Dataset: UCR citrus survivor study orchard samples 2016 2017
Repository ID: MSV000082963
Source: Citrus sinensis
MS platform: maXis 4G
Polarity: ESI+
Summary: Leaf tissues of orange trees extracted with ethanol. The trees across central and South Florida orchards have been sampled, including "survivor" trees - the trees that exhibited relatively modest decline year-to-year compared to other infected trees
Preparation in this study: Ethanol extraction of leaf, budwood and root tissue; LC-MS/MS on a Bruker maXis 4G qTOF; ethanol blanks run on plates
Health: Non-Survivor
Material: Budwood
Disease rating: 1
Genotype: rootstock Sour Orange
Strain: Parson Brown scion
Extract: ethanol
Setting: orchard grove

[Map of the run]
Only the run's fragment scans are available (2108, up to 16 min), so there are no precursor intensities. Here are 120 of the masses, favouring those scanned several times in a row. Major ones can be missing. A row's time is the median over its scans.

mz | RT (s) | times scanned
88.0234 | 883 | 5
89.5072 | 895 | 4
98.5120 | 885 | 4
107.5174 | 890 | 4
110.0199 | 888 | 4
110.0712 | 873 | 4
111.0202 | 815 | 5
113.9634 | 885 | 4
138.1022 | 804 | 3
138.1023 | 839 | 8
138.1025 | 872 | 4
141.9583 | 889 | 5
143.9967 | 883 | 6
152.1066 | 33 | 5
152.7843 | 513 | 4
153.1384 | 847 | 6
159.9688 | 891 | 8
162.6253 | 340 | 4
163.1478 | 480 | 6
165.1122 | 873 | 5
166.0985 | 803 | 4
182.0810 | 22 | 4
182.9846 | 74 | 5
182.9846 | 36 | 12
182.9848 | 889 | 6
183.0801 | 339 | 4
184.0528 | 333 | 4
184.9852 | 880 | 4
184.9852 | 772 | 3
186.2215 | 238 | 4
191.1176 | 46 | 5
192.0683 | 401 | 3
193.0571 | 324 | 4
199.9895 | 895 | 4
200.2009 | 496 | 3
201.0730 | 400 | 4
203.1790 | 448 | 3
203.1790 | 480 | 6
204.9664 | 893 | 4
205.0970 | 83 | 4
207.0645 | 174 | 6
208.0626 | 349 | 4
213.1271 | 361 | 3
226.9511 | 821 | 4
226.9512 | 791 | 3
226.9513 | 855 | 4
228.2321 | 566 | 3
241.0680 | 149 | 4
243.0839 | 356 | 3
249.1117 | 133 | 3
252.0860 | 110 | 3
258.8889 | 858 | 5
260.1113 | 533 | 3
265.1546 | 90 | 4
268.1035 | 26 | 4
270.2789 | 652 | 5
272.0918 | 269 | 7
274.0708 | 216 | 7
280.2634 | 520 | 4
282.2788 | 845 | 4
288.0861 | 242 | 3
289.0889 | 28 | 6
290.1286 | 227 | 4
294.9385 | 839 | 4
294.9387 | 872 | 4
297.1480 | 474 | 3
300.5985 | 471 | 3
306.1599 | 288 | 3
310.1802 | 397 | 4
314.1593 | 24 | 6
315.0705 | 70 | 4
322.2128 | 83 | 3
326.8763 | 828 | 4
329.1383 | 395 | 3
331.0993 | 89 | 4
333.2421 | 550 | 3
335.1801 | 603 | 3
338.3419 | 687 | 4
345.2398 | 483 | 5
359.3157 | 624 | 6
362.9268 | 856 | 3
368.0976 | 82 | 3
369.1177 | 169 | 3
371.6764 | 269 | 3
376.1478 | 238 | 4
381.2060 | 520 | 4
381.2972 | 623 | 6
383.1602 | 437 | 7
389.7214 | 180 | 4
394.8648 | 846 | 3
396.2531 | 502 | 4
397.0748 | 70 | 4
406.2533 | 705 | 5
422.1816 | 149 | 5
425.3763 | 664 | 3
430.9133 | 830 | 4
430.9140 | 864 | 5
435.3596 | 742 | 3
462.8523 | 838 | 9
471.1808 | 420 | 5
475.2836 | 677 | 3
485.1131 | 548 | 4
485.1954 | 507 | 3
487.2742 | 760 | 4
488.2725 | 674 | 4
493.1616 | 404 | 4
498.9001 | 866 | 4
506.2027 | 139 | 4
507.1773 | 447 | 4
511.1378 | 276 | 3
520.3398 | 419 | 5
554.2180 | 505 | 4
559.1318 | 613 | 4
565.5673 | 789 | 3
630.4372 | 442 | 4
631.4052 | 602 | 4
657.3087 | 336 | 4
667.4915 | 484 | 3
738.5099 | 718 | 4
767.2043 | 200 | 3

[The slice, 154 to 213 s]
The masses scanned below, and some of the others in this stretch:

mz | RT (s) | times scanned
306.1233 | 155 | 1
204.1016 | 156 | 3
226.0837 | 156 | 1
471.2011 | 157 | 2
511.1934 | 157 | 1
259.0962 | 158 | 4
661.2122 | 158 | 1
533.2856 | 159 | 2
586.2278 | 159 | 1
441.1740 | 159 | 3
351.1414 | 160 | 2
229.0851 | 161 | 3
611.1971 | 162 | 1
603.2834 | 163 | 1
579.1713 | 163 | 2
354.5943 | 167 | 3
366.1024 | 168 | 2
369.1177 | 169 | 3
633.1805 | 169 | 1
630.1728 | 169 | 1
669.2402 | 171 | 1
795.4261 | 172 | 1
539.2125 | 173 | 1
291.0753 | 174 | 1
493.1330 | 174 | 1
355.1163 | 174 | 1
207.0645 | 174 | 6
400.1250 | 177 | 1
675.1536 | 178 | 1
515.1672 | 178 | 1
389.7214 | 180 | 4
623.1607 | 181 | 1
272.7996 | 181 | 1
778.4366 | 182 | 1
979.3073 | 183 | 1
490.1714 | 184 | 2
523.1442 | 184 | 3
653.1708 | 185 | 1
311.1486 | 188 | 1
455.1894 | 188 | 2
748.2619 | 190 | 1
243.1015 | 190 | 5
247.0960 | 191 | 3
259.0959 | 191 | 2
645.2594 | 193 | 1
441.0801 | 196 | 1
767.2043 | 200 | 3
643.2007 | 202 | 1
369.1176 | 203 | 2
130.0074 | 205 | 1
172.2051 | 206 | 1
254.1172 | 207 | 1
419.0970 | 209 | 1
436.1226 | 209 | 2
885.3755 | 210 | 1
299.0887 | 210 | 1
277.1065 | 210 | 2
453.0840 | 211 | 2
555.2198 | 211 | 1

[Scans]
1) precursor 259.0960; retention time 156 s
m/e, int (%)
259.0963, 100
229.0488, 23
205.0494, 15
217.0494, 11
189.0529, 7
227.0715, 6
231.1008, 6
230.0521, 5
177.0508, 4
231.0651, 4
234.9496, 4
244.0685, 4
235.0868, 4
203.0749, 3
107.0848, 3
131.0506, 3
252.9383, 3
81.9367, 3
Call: Composition C15H15O4+; not identified further. Confidence 0.98.
Peak formulas, by exact mass:
107.0848 = C8H11+
205.0494 = C11H9O4+ (C4H6 lost)
217.0494 = C12H9O4+ (C3H6 lost)
229.0488 = C13H9O4+ (C2H6 lost)
231.0651 = C13H11O4+ (C2H4 lost)
231.1008 = C14H15O3+ (CO lost)
259.0963 = C15H15O4+ (precursor)
Candidates for C15H14O4 [M+H]+, with the chance of each:
Ptaeroxylin, CC1=CCc2c(cc3oc(C)cc(=O)c3c2O)OC1, p=0.10
CC1=CCc2c(cc(O)c3c(=O)cc(C)oc23)OC1, p=0.06
other, p=0.84

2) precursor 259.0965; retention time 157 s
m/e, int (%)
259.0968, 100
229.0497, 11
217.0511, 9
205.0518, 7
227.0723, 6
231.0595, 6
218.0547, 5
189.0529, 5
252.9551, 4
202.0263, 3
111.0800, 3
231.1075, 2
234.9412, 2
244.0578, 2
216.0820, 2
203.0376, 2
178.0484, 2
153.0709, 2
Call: Composition C15H15O4+; not identified further.

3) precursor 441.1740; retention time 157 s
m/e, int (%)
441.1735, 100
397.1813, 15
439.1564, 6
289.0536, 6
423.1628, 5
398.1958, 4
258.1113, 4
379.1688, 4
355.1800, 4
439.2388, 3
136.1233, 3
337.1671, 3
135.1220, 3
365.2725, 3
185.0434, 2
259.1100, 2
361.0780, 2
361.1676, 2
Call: Ion formula probably C19H30NaO10+. A better scan would help confirm this.

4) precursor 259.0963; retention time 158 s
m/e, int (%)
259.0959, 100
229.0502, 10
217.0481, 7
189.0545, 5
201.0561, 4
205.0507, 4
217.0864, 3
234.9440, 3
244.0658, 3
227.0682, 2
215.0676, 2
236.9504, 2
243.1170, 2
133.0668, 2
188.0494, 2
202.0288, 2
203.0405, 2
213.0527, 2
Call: Composition C15H15O4+; not identified further.

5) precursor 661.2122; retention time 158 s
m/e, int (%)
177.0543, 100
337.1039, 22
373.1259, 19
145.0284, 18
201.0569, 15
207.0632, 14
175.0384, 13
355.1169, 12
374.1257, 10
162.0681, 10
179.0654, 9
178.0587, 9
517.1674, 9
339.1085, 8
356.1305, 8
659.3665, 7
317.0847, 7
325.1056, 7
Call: Composition C32H37O15+; not identified further. Confidence 0.93.
Peak formulas, by exact mass:
145.0284 = C9H5O2+
175.0384 = C10H7O3+
177.0543 = C10H9O3+
325.1056 = C19H17O5+
355.1169 = C20H19O6+

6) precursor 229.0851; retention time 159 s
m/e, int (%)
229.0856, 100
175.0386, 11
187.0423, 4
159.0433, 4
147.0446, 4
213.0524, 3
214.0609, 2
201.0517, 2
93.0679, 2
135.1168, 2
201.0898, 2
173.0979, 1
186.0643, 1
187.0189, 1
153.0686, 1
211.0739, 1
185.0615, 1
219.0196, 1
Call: Ion formula probably C14H13O3+.

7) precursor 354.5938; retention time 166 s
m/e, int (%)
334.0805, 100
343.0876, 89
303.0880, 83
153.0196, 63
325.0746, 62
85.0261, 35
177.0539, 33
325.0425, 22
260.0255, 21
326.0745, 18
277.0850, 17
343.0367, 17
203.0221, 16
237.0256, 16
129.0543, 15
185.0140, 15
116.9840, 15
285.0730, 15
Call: Low-mass fragments fit 129.0543 C6H9O3+.

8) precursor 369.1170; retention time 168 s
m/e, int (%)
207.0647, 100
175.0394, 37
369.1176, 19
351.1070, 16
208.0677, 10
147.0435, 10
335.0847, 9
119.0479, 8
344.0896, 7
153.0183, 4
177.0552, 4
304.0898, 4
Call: Composition C17H21O9+; not identified further. Confidence 1.00.
Peak formulas, by exact mass:
147.0435 = C9H7O2+
153.0183 = C7H5O4+
175.0394 = C10H7O3+
177.0552 = C10H9O3+
207.0647 = C11H11O4+
351.1070 = C17H19O8+ (H2O lost)
369.1176 = C17H21O9+ (precursor)

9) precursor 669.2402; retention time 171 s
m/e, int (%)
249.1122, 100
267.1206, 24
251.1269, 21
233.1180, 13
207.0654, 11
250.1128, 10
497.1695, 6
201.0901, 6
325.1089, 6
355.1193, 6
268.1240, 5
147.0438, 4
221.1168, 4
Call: Ion C31H41O16+, likely [M+H]+ of C31H40O16; structure open. Confidence 0.94.
Peak formulas, by exact mass:
147.0438 = C9H7O2+
201.0901 = C13H13O2+
207.0654 = C11H11O4+
221.1168 = C13H17O3+
249.1122 = C14H17O4+
251.1269 = C14H19O4+
Candidates for C31H40O16 [M+H]+, with the chance of each:
COc1cc(C2c3c(cc(OC)c(O)c3OC)CC(CO)C2COC2OC(COC(=O)CC(=O)O)C(O)C(O)C2O)cc(OC)c1O (in silico), p=0.16
COc1cc(C2c3c(cc(OC)c(O)c3OC)CC(COC3OC(COC(=O)CC(=O)O)C(O)C(O)C3O)C2CO)cc(OC)c1O (in silico), p=0.04
other, p=0.80

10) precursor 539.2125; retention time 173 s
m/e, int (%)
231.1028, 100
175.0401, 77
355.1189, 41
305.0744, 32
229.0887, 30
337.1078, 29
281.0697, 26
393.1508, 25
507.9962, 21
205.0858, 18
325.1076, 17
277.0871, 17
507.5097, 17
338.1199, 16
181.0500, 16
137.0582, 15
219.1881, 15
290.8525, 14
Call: Ion formula probably C26H35O12+. A better scan would help confirm this.

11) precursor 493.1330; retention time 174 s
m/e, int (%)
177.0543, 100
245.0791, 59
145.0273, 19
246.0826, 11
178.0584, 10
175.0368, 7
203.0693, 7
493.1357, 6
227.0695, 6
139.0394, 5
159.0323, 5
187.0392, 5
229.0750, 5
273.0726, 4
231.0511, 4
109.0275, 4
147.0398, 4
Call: Composition C23H25O12+; not identified further. A better scan would help confirm this. Confidence 0.94.
Peak formulas, by exact mass:
109.0275 = C6H5O2+
139.0394 = C7H7O3+
145.0273 = C9H5O2+
177.0543 = C10H9O3+
187.0392 = C11H7O3+
203.0693 = C12H11O3+
227.0695 = C14H11O3+
493.1357 = C23H25O12+ (precursor)

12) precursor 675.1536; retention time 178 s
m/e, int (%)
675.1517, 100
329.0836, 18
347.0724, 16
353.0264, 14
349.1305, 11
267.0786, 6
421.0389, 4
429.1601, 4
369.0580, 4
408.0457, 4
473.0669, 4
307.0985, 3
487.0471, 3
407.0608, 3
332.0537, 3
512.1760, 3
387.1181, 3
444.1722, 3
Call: Ion C29H32NaO17+, likely [M+Na]+ of C29H32O17; structure open. Confidence 0.97.
Peak formulas, by exact mass:
267.0786 = C18H12NaO+
307.0985 = C10H20NaO9+
329.0836 = C12H18NaO9+
347.0724 = C15H16NaO8+
353.0264 = C16H10NaO8+
369.0580 = C17H14NaO8+
407.0608 = C18H15O11+
408.0457 = C19H13NaO9+•
421.0389 = C18H13O12+
473.0669 = C20H18NaO12+
487.0471 = C20H16NaO13+
675.1517 = C29H32NaO17+ (precursor)
Candidates for C29H32O17 [M+Na]+, with the chance of each:
COc1cc(-c2oc3c(OC)c(O)cc(O)c3c(=O)c2OC2OC(COC(=O)CC(C)(O)CC(=O)O)C(O)C(O)C2O)ccc1O, p=0.42
other, p=0.58

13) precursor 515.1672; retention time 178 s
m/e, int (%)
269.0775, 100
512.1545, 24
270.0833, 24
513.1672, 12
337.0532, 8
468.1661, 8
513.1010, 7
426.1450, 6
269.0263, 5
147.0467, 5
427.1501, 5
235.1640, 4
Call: Ion formula probably C28H28NaO8+. Confidence 0.61.
Peak formulas, by exact mass:
269.0263 = C9H10NaO8+
269.0775 = C14H14NaO4+
427.1501 = C25H24NaO5+ (C3H4O3 lost)

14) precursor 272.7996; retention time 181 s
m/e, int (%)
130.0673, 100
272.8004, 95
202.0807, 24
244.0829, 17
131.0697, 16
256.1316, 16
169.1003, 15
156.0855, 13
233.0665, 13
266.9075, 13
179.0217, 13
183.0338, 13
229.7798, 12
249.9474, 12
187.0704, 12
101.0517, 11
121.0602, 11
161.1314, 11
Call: No annotation.

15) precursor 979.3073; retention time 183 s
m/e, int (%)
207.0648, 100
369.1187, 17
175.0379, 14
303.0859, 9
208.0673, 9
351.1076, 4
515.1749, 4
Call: Ion C45H55O24+, likely [M+H]+ of C45H54O24; structure open. Confidence 0.97.
Peak formulas, by exact mass:
175.0379 = C10H7O3+
207.0648 = C11H11O4+
303.0859 = C16H15O6+
351.1076 = C17H19O8+
369.1187 = C17H21O9+
515.1749 = C23H31O13+

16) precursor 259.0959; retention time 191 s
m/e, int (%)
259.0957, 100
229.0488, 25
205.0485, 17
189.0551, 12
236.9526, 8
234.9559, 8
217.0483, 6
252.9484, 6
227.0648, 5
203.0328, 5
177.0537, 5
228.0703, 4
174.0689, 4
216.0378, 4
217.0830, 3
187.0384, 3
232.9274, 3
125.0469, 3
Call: Composition C15H15O4+; not identified further. Confidence 0.98.
Peak formulas, by exact mass:
177.0537 = C10H9O3+ (C5H6O lost)
187.0384 = C11H7O3+ (C4H8O lost)
189.0551 = C11H9O3+ (C4H6O lost)
203.0328 = C11H7O4+ (C4H8 lost)
205.0485 = C11H9O4+ (C4H6 lost)
217.0483 = C12H9O4+ (C3H6 lost)
229.0488 = C13H9O4+ (C2H6 lost)
259.0957 = C15H15O4+ (precursor)

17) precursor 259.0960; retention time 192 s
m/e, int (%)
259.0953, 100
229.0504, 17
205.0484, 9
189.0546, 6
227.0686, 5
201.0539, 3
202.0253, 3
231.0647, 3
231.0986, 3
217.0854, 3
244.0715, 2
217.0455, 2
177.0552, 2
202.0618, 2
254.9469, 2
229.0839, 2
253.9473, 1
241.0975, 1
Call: Composition C15H15O4+; not identified further.

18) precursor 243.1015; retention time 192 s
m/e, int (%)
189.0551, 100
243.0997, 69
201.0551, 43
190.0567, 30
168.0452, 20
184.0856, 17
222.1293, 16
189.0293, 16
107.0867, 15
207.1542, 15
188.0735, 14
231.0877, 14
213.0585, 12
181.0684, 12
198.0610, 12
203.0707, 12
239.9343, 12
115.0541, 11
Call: Composition C15H15O3+; not identified further.

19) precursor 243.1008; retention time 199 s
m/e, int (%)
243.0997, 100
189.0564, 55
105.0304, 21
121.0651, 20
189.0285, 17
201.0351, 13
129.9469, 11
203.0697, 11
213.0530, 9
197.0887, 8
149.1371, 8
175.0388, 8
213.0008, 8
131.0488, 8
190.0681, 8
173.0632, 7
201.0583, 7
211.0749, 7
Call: Losses from the precursor: CH4O to 211.0749, C5H8 to 175.0388. Low-mass fragments fit 121.0651 C8H9O+.

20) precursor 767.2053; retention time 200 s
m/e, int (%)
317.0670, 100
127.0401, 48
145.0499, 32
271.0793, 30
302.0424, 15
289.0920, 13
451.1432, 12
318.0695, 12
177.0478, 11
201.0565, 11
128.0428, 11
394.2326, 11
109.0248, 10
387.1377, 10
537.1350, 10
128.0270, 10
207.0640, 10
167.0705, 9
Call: Composition C34H39O20+; not identified further. A better scan would help confirm this.

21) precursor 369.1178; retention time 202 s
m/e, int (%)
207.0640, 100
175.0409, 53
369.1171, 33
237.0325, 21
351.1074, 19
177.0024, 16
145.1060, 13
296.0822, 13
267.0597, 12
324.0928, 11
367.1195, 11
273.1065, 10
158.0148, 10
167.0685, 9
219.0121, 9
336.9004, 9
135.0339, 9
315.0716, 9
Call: Ion C17H21O9+, likely [M+H]+ of C17H20O9; structure open.

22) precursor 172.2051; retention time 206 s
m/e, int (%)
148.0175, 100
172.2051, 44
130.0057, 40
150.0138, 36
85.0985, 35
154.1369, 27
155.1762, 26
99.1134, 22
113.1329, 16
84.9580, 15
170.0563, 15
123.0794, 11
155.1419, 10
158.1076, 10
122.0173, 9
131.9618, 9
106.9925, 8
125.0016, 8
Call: Ion formula probably C11H26N+. A better scan would help confirm this. Some main peaks are unassigned, so the spectrum may be mixed.

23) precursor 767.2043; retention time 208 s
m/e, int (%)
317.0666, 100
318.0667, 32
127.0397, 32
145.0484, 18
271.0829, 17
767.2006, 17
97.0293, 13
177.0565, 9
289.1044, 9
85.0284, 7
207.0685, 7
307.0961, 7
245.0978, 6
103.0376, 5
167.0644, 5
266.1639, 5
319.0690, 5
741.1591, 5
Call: Composition C34H39O20+; not identified further. A better scan would help confirm this.

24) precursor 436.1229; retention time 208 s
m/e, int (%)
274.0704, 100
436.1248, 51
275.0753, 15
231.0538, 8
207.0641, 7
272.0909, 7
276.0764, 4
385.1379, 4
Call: Ion C20H22NO10+, likely [M+H]+ of C20H21NO10; structure open. Confidence 0.85.
Peak formulas, by exact mass:
207.0641 = C11H11O4+
272.0909 = C15H14NO4+
274.0704 = C14H12NO5+
436.1248 = C20H22NO10+ (precursor)

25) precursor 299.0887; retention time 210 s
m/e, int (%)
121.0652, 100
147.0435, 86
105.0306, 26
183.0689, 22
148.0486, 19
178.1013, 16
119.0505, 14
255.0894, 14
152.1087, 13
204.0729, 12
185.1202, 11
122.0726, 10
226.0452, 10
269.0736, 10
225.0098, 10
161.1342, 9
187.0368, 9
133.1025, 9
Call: Ion formula probably C15H16NaO5+. Confidence 0.83.
Peak formulas, by exact mass:
105.0306 = C5H6NaO+
121.0652 = C8H9O+
147.0435 = C9H7O2+
187.0368 = C9H8NaO3+

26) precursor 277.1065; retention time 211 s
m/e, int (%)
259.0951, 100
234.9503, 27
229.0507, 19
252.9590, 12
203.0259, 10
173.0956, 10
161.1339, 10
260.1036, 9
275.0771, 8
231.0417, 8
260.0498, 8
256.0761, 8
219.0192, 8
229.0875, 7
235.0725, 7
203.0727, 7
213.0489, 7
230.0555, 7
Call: Ion formula probably C15H17O5+.

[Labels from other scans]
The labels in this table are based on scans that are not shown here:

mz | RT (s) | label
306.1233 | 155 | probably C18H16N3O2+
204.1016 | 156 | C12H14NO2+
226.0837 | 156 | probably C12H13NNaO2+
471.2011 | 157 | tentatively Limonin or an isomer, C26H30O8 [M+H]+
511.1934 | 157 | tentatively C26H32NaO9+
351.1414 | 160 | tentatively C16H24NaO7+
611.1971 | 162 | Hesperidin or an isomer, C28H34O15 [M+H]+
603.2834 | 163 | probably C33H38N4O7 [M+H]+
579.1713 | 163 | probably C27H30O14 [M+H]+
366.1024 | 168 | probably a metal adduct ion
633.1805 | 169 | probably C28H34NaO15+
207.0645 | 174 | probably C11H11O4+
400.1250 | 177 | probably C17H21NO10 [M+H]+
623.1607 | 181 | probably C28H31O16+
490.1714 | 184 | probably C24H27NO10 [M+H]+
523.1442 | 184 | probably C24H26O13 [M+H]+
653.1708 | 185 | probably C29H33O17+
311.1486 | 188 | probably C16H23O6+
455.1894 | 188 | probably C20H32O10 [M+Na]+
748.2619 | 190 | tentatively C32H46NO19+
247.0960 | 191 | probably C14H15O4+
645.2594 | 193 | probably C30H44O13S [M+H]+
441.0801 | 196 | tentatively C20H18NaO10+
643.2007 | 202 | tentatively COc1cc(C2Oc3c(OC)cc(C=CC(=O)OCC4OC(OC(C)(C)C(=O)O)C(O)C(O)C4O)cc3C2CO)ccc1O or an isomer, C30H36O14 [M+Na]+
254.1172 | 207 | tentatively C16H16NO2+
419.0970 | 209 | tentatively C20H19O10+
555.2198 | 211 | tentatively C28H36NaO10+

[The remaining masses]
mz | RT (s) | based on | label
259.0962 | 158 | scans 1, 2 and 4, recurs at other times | C15H15O4+ (perhaps background, or a peak's tail)
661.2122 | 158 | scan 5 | C32H37O15+
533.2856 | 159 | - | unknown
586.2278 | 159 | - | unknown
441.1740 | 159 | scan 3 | tentatively C19H30NaO10+
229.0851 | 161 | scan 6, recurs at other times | tentatively C14H13O3+ (perhaps background, or a peak's tail)
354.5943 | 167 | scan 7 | unknown
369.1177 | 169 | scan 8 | C17H21O9+
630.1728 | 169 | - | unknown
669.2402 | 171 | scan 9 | probably C31H40O16 [M+H]+
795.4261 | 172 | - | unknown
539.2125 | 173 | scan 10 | tentatively C26H35O12+
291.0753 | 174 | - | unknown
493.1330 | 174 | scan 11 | probably C23H25O12+
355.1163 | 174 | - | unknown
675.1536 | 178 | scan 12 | probably C29H32O17 [M+Na]+
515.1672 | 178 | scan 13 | tentatively C28H28NaO8+
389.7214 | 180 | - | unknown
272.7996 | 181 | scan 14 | unknown
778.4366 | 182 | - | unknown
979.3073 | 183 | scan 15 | probably C45H54O24 [M+H]+
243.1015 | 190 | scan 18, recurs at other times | probably C15H15O3+ (perhaps background, or a peak's tail)
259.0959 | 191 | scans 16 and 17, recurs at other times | C15H15O4+ (perhaps background, or a peak's tail)
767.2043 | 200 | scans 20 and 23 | probably C34H39O20+
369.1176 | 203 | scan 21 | probably C17H20O9 [M+H]+
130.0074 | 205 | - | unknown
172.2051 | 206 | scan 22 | tentatively C11H26N+ (the spectrum may be mixed)
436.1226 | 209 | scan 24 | probably C20H21NO10 [M+H]+
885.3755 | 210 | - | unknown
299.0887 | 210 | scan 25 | tentatively C15H16NaO5+
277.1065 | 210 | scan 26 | tentatively C15H17O5+
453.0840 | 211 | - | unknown